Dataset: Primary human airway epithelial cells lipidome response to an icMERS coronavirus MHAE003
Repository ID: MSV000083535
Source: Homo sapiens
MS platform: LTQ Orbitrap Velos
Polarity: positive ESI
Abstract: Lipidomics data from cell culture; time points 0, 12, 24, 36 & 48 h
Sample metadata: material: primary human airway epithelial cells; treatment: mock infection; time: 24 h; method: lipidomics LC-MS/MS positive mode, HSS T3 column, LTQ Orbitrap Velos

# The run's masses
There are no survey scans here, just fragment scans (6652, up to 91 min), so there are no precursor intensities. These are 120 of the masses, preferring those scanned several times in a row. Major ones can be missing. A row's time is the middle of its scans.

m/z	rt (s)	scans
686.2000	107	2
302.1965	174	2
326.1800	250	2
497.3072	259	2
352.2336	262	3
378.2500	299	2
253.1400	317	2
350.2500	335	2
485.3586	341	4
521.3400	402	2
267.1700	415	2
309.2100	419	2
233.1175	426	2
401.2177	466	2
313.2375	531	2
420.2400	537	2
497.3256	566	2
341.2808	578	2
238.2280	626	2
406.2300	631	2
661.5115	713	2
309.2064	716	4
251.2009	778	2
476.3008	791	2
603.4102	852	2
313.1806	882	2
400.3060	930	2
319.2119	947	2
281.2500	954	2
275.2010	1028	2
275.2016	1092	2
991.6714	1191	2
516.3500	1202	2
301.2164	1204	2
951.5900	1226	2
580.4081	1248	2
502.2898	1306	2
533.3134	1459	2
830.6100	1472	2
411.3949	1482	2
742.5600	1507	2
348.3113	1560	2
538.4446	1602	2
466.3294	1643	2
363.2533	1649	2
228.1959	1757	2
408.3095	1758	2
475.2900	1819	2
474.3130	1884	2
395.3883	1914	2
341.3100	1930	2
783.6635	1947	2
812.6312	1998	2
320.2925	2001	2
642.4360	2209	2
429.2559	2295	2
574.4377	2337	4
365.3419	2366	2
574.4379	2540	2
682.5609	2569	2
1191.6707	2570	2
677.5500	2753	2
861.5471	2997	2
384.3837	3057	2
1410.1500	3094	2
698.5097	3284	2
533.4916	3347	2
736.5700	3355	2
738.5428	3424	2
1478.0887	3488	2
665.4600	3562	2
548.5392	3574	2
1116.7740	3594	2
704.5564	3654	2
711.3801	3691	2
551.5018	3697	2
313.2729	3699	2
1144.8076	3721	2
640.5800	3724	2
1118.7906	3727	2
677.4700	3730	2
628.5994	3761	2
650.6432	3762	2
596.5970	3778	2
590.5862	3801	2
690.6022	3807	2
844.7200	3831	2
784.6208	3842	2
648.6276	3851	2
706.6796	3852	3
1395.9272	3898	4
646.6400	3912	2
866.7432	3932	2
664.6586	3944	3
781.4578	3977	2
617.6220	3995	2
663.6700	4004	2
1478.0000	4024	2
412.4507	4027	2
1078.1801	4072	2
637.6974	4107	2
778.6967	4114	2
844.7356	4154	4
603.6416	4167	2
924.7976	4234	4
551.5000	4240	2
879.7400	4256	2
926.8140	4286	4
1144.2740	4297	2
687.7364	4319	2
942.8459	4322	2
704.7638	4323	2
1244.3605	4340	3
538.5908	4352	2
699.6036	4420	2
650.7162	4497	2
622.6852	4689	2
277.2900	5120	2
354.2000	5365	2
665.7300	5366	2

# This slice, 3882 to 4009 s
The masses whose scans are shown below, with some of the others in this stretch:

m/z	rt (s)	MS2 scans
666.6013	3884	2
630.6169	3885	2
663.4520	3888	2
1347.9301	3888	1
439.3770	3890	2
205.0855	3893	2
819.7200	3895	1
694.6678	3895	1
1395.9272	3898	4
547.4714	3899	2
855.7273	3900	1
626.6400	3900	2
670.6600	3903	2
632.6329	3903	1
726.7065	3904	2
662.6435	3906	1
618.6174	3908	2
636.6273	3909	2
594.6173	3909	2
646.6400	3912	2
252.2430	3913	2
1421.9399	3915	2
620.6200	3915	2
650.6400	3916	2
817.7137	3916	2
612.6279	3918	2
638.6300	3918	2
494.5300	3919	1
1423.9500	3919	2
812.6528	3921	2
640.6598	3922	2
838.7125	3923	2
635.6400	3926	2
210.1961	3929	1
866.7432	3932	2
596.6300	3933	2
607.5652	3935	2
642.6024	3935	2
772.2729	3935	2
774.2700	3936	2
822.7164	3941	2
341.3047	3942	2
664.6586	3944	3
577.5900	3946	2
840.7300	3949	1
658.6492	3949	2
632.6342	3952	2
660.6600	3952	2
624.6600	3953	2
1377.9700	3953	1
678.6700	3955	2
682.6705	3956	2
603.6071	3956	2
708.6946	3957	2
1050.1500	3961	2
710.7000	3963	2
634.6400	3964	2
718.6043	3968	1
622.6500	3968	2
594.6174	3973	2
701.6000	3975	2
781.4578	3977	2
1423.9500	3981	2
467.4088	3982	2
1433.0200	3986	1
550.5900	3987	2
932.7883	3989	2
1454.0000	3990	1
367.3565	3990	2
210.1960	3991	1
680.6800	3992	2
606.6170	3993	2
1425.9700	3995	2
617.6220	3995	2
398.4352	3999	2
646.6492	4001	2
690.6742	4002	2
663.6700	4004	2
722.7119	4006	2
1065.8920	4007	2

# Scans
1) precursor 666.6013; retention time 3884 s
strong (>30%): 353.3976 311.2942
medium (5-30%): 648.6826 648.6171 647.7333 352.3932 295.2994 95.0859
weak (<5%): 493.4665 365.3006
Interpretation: Ion formula C41H80NO5+; adduct and structure open. Likely class: Glycerolipids. This scan alone may not settle the call.
Peak formulas, by exact mass:
- 95.0859: C7H11+
- 295.2994: C20H39O+
- 311.2942: C20H39O2+
- 352.3932: C24H50N+

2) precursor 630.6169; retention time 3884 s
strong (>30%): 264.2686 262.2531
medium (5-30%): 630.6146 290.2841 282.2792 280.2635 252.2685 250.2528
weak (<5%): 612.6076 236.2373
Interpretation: ceramide; Cer 42:2;O2; C42H81NO3; [M+H-H2O]+.
Peak formulas, by exact mass:
- 236.2373: C16H30N+
- 250.2528: C17H32N+
- 252.2685: C17H34N+
- 262.2531: C18H32N+
- 264.2686: C18H34N+
- 280.2635: C18H34NO+
- 282.2792: C18H36NO+
- 290.2841: C20H36N+
- 612.6076: C42H78NO+ (H2O lost)
- 630.6146: C42H80NO2+ precursor

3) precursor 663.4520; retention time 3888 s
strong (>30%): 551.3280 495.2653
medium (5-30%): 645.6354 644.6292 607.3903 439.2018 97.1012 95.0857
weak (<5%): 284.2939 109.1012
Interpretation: [M+H]+ of C42H63O4P, probably Tris(2,4-di-tert-butylphenyl)phosphate, CC(C)(C)c1ccc(OP(=O)(Oc2ccc(C(C)(C)C)cc2C(C)(C)C)Oc2ccc(C(C)(C)C)cc2C(C)(C)C)c(C(C)(C)C)c1. Likely class: Organic phosphoric acids and derivatives.
Ranked candidates for C42H63O4P [M+H]+:
- Tris(2,4-di-tert-butylphenyl)phosphate, CC(C)(C)c1ccc(OP(=O)(Oc2ccc(C(C)(C)C)cc2C(C)(C)C)Oc2ccc(C(C)(C)C)cc2C(C)(C)C)c(C(C)(C)C)c1, p=0.77
- tris(3,5-ditert-butylphenyl) phosphate, CC(C)(C)c1cc(OP(=O)(Oc2cc(C(C)(C)C)cc(C(C)(C)C)c2)Oc2cc(C(C)(C)C)cc(C(C)(C)C)c2)cc(C(C)(C)C)c1, p=0.04
- something else, p=0.19
Peak formulas, by exact mass:
- 95.0857: C7H11+
- 97.1012: C7H13+
- 109.1012: C8H13+
- 439.2018: C26H32O4P+
- 495.2653: C30H40O4P+
- 551.3280: C34H48O4P+
- 607.3903: C38H56O4P+ (C4H8 lost)

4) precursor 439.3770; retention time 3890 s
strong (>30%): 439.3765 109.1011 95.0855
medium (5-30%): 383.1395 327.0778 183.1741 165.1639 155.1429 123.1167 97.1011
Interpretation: Best ion formula, uncertain: C27H51O4+. Likely class: Glycerolipids.
Peak formulas, by exact mass:
- 95.0855: C7H11+
- 97.1011: C7H13+
- 109.1011: C8H13+
- 123.1167: C9H15+
- 155.1429: C10H19O+
- 165.1639: C12H21+
- 183.1741: C12H23O+
- 439.3765: C27H51O4+ precursor

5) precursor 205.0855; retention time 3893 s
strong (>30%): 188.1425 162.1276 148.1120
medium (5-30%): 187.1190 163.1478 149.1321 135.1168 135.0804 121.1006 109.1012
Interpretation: Best ion formula, uncertain: C12H13O3+. This spectrum alone may not be enough to confirm it.

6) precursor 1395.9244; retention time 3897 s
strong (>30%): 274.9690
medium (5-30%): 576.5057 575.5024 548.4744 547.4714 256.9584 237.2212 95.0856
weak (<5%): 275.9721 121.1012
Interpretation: Likely formula C75H138O17P2 ([M+Na]+, ion C75H138NaO17P2+). Likely class: Glycerophospholipids.
Peak formulas, by exact mass:
- 95.0856: C7H11+
- 121.1012: C9H13+
- 237.2212: C16H29O+
- 256.9584: C3H8NaO8P2+

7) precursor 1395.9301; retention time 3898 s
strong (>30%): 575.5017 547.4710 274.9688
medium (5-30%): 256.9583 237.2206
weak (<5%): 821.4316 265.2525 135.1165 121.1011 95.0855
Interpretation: Likely formula C75H138O17P2 ([M+Na]+, ion C75H138NaO17P2+). Likely class: Glycerophospholipids.
Peak formulas, by exact mass:
- 95.0855: C7H11+
- 121.1011: C9H13+
- 135.1165: C10H15+
- 256.9583: C3H8NaO8P2+

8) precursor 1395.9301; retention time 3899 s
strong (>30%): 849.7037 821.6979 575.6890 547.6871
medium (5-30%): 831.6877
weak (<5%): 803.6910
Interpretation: Best ion formula, uncertain: C75H138NaO17P2+. This scan alone may not settle the call. Much of the strong signal is not assigned to this ion.

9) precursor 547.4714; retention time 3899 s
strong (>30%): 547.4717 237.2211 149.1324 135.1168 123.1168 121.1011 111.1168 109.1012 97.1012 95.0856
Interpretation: Ion formula C35H63O4+; adduct and structure open. Likely class: Glycerolipids.
Peak formulas, by exact mass:
- 95.0856: C7H11+
- 97.1012: C7H13+
- 109.1012: C8H13+
- 111.1168: C8H15+
- 121.1011: C9H13+
- 123.1168: C9H15+
- 135.1168: C10H15+
- 149.1324: C11H17+
- 237.2211: C16H29O+
- 547.4717: C35H63O4+ precursor

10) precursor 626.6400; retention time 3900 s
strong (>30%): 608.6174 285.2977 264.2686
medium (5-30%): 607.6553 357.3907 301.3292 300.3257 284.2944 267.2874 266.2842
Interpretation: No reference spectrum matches. No formula scored well.

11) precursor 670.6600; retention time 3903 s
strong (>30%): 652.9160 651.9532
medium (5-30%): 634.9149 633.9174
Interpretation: Ion formula C42H86NO4+; adduct and structure open. The selected precursor is its M+2 isotope peak.

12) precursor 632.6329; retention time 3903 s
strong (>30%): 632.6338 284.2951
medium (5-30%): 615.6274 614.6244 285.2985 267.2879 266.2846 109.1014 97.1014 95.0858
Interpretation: Ion formula C42H82NO2+; adduct and structure open.
Peak formulas, by exact mass:
- 95.0858: C7H11+
- 97.1014: C7H13+
- 109.1014: C8H13+
- 266.2846: C18H36N+
- 284.2951: C18H38NO+
- 614.6244: C42H80NO+ (H2O lost)
- 632.6338: C42H82NO2+ precursor

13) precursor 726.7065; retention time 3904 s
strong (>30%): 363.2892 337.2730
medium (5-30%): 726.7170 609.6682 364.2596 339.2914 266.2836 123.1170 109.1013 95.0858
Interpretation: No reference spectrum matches. Candidate ion formulas, none certain: C44H92N3O4+, score 0.14. By mass alone: 123.1170 C9H15+, 109.1013 C8H13+, 95.0858 C7H11+.

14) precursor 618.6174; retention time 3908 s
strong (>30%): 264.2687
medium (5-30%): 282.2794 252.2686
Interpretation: Lipid: Cer 18:1;O2/23:0 (C41H81NO3, [M+H-H2O]+).
Peak formulas, by exact mass:
- 252.2686: C17H34N+
- 264.2687: C18H34N+
- 282.2794: C18H36NO+

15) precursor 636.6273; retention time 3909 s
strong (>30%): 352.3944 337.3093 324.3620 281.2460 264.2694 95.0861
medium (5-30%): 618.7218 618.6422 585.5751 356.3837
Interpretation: Best ion formula, uncertain: C41H82NO3+.
Peak formulas, by exact mass:
- 95.0861: C7H11+
- 264.2694: C18H34N+
- 281.2460: C18H33O2+
- 324.3620: C22H46N+
- 337.3093: C22H41O2+
- 352.3944: C24H50N+

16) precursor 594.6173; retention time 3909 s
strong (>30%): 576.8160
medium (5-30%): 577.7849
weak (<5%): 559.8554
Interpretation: Ion formula C39H80NO2+; adduct and structure open. This scan alone may not settle the call. Much of the strong signal is not assigned to this ion.

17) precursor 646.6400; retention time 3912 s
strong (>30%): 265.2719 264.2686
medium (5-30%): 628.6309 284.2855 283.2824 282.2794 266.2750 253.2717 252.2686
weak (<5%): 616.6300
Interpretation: Best ion formula, uncertain: C43H82NO2+. The selected precursor is its M+2 isotope peak.

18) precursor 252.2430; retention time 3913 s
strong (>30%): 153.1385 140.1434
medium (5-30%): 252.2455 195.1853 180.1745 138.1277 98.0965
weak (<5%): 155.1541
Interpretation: Likely formula C15H29N3 ([M+H]+, ion C15H30N3+).
Peak formulas, by exact mass:
- 98.0965: C6H12N+
- 138.1277: C9H16N+
- 140.1434: C9H18N+
- 153.1385: C9H17N2+ (C6H13N lost)
- 180.1745: C12H22N+ (C3H8N2 lost)
- 195.1853: C12H23N2+ (C3H7N lost)
- 252.2455: C15H30N3+ precursor

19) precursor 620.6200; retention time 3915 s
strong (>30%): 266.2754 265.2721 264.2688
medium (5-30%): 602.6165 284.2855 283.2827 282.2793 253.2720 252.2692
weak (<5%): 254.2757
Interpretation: Best ion formula, uncertain: C41H80NO2+. The selected precursor is its M+2 isotope peak.

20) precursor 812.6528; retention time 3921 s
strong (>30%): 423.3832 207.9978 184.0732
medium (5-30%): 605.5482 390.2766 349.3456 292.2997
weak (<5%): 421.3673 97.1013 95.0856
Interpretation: Ion formula C47H91NO7P+; adduct and structure open. Likely class: Glycerophospholipids.
Peak formulas, by exact mass:
- 95.0856: C7H11+
- 97.1013: C7H13+
- 184.0732: C5H15NO4P+
- 292.2997: C20H38N+
- 349.3456: C24H45O+
- 423.3832: C27H51O3+
- 605.5482: C39H73O4+

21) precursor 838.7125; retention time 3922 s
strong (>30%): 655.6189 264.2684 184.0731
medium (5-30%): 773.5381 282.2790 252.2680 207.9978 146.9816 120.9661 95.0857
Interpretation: Fragments are those of a hexosylceramide. Mass fits HexCer 18:1;O2/26:1, C50H95NO8, as [M+H]+.
Peak formulas, by exact mass:
- 95.0857: C7H11+
- 252.2680: C17H34N+
- 264.2684: C18H34N+
- 282.2790: C18H36NO+
- 655.6189: C41H83O5+

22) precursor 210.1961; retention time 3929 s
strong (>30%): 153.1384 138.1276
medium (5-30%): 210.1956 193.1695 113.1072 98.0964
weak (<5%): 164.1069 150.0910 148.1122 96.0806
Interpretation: Likely formula C12H23N3 ([M+H]+, ion C12H24N3+).
Peak formulas, by exact mass:
- 96.0806: C6H10N+
- 98.0964: C6H12N+
- 113.1072: C6H13N2+ (C6H11N lost)
- 138.1276: C9H16N+ (C3H8N2 lost)
- 153.1384: C9H17N2+ (C3H7N lost)
- 193.1695: C12H21N2+ (NH3 lost)
- 210.1956: C12H24N3+ precursor

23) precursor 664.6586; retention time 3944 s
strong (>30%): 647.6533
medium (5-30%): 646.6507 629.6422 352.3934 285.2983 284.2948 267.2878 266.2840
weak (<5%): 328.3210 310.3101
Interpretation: Likely formula C43H85NO3 ([M+H]+, ion C43H86NO3+). Likely class: Sphingolipids.
Peak formulas, by exact mass:
- 266.2840: C18H36N+
- 284.2948: C18H38NO+
- 310.3101: C20H40NO+
- 328.3210: C20H42NO2+
- 352.3934: C24H50N+
- 646.6507: C43H84NO2+ (H2O lost)

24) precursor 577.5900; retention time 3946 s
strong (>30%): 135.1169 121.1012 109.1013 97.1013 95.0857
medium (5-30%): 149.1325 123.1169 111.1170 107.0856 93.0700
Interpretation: Ion formula C39H77O2+; adduct and structure open.
Peak formulas, by exact mass:
- 93.0700: C7H9+
- 95.0857: C7H11+
- 97.1013: C7H13+
- 107.0856: C8H11+
- 109.1013: C8H13+
- 111.1170: C8H15+
- 121.1012: C9H13+
- 123.1169: C9H15+
- 135.1169: C10H15+
- 149.1325: C11H17+

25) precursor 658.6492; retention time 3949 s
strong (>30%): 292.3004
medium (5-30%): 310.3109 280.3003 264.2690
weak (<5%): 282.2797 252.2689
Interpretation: Ion formula C44H84NO2+; adduct and structure open. Likely class: Sphingolipids.
Peak formulas, by exact mass:
- 264.2690: C18H34N+
- 280.3003: C19H38N+
- 282.2797: C18H36NO+
- 292.3004: C20H38N+
- 310.3109: C20H40NO+

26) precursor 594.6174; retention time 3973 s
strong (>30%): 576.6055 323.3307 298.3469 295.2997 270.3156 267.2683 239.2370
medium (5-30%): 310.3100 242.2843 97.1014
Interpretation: Likely formula C39H79NO2 ([M+H]+, ion C39H80NO2+).
Peak formulas, by exact mass:
- 97.1014: C7H13+
- 239.2370: C16H31O+
- 242.2843: C16H36N+
- 267.2683: C18H35O+
- 270.3156: C18H40N+
- 295.2997: C20H39O+
- 298.3469: C20H44N+
- 310.3100: C20H40NO+
- 323.3307: C22H43O+
- 576.6055: C39H78NO+ (H2O lost)

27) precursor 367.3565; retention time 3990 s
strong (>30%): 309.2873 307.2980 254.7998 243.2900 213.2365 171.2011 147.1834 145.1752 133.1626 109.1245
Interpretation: Best ion formula, uncertain: C24H47O2+. Much of the strong signal is not assigned to this ion.

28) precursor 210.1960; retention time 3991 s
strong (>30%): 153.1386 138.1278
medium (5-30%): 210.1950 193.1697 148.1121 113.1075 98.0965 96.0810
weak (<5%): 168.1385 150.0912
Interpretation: Likely formula C12H23N3 ([M+H]+, ion C12H24N3+).
Peak formulas, by exact mass:
- 96.0810: C6H10N+
- 98.0965: C6H12N+
- 113.1075: C6H13N2+ (C6H11N lost)
- 138.1278: C9H16N+ (C3H8N2 lost)
- 153.1386: C9H17N2+ (C3H7N lost)
- 193.1697: C12H21N2+ (NH3 lost)
- 210.1950: C12H24N3+ precursor

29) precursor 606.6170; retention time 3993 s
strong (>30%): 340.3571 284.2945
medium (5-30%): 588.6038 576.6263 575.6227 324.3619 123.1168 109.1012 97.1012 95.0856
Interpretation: Likely formula C40H79NO2 ([M+H]+, ion C40H80NO2+).
Ranked candidates for C40H79NO2 [M+H]+:
- N-octadecanoyldocosanamide, CCCCCCCCCCCCCCCCCCCCCC(=O)NC(=O)CCCCCCCCCCCCCCCCC, p=0.14
- N-[(E,2S,3R)-3-hydroxyoctadec-4-en-2-yl]docosanamide, CCCCCCCCCCCCCC=CC(O)C(C)NC(=O)CCCCCCCCCCCCCCCCCCCCC, p=0.06
- CCCCCCCCCCCCCC=CCC(CO)NC(=O)CCCCCCCCCCCCCCCCCCCCC (in silico), p=0.03
- something else, p=0.77
Peak formulas, by exact mass:
- 95.0856: C7H11+
- 97.1012: C7H13+
- 109.1012: C8H13+
- 123.1168: C9H15+
- 284.2945: C18H38NO+
- 324.3619: C22H46N+
- 340.3571: C22H46NO+
- 588.6038: C40H78NO+ (H2O lost)

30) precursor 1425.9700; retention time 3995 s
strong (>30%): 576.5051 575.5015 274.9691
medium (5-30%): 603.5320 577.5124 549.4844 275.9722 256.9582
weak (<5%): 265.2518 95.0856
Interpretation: Tentatively the lipid CL 68:3 (C77H144O17P2, [M+Na]+).
Peak formulas, by exact mass:
- 95.0856: C7H11+
- 256.9582: C3H8NaO8P2+

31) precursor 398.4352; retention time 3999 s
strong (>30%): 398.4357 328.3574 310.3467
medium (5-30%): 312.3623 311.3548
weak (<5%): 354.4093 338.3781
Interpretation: Ion formula C26H56NO+; adduct and structure open.
Peak formulas, by exact mass:
- 310.3467: C21H44N+ (C5H12O lost)
- 312.3623: C21H46N+ (C5H10O lost)
- 328.3574: C21H46NO+ (C5H10 lost)
- 338.3781: C23H48N+ (C3H8O lost)
- 354.4093: C24H52N+ (C2H4O lost)
- 398.4357: C26H56NO+ precursor

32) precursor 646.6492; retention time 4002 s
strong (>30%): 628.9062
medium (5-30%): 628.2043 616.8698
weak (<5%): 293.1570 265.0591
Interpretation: Best ion formula, uncertain: C43H84NO2+. This scan alone may not settle the call. Much of the strong signal is not assigned to this ion.

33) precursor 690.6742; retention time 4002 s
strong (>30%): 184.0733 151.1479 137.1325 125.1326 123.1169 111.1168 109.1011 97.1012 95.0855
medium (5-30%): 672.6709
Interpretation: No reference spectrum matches. Candidate ion formulas, none certain: C45H88NO3+, score 0.23. By mass alone: 151.1479 C11H19+, 137.1325 C10H17+, 125.1326 C9H17+, 123.1169 C9H15+, 111.1168 C8H15+, 109.1011 C8H13+, 97.1012 C7H13+, 95.0855 C7H11+.

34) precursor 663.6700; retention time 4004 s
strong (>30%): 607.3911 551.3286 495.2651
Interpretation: Likely inorganic or metal-containing ion. This scan alone may not settle the call.

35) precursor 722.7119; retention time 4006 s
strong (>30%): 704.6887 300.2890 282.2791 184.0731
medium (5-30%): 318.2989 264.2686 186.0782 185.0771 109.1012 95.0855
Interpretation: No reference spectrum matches. No formula scored well. By mass alone: 109.1012 C8H13+, 95.0855 C7H11+.

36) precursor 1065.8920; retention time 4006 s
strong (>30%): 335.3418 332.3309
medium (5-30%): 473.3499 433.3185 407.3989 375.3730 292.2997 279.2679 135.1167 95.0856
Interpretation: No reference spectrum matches. No formula scored well. By mass alone: 135.1167 C10H15+, 95.0856 C7H11+.

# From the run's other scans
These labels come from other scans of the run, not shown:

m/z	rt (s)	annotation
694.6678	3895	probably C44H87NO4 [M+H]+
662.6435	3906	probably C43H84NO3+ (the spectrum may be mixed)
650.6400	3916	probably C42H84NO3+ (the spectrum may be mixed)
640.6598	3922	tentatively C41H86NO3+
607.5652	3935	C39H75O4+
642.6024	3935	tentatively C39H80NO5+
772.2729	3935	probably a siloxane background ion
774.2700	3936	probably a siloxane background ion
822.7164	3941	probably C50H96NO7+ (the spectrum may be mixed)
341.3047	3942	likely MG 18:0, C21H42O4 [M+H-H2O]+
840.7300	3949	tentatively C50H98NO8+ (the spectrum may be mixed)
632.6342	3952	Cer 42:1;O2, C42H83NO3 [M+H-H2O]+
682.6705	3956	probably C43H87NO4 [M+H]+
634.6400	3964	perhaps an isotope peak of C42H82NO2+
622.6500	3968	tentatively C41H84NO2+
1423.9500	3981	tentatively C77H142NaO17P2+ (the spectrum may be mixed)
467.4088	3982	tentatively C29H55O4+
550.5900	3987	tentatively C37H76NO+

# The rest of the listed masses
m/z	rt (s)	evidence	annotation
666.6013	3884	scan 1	probably C41H80NO5+
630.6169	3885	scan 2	Cer 42:2;O2, C42H81NO3 [M+H-H2O]+
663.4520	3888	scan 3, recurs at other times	likely Tris(2,4-di-tert-butylphenyl)phosphate, C42H63O4P [M+H]+, usually a lab contaminant (perhaps background, or a peak's tail)
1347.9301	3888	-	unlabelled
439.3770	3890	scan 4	tentatively C27H51O4+
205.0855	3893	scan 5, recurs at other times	tentatively C12H13O3+ (perhaps background, or a peak's tail)
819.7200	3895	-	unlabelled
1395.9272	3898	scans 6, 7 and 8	probably C75H138O17P2 [M+Na]+
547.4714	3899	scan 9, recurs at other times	C35H63O4+ (perhaps background, or a peak's tail)
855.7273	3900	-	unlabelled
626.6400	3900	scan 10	unlabelled
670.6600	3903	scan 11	perhaps an isotope peak of C42H86NO4+
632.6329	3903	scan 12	C42H82NO2+
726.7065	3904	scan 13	unlabelled
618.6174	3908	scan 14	Cer 18:1;O2/23:0, C41H81NO3 [M+H-H2O]+
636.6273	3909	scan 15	tentatively C41H82NO3+
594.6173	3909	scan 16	probably C39H80NO2+ (the spectrum may be mixed)
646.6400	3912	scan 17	perhaps an isotope peak of C43H82NO2+
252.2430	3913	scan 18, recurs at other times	probably C15H29N3 [M+H]+ (perhaps background, or a peak's tail)
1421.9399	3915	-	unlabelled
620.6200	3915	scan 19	perhaps an isotope peak of C41H80NO2+
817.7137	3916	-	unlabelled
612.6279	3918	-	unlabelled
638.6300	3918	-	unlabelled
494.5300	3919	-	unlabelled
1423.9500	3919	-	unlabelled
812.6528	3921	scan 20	C47H91NO7P+
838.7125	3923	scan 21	HexCer 18:1;O2/26:1, C50H95NO8 [M+H]+
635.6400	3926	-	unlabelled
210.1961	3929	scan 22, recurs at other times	probably C12H23N3 [M+H]+ (perhaps background, or a peak's tail)
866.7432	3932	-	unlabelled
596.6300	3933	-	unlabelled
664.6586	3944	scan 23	probably C43H85NO3 [M+H]+
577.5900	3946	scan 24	C39H77O2+
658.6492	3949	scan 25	C44H84NO2+
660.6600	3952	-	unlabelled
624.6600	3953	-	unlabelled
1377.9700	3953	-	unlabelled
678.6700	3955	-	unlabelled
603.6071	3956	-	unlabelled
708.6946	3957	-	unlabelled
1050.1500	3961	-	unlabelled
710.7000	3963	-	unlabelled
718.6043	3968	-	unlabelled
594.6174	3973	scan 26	probably C39H79NO2 [M+H]+
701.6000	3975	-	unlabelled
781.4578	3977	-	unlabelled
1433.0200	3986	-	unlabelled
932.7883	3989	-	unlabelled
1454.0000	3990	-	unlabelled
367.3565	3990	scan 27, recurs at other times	tentatively C24H47O2+ (the spectrum may be mixed) (perhaps background, or a peak's tail)
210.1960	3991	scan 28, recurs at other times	probably C12H23N3 [M+H]+ (perhaps background, or a peak's tail)
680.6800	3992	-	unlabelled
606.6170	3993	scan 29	probably C40H79NO2 [M+H]+
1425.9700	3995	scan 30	tentatively CL 68:3, C77H144O17P2 [M+Na]+
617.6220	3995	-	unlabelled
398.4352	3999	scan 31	C26H56NO+
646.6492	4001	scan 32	tentatively C43H84NO2+ (the spectrum may be mixed)
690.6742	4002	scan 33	unlabelled
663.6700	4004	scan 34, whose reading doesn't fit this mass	unlabelled
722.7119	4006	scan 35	unlabelled
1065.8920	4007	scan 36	unlabelled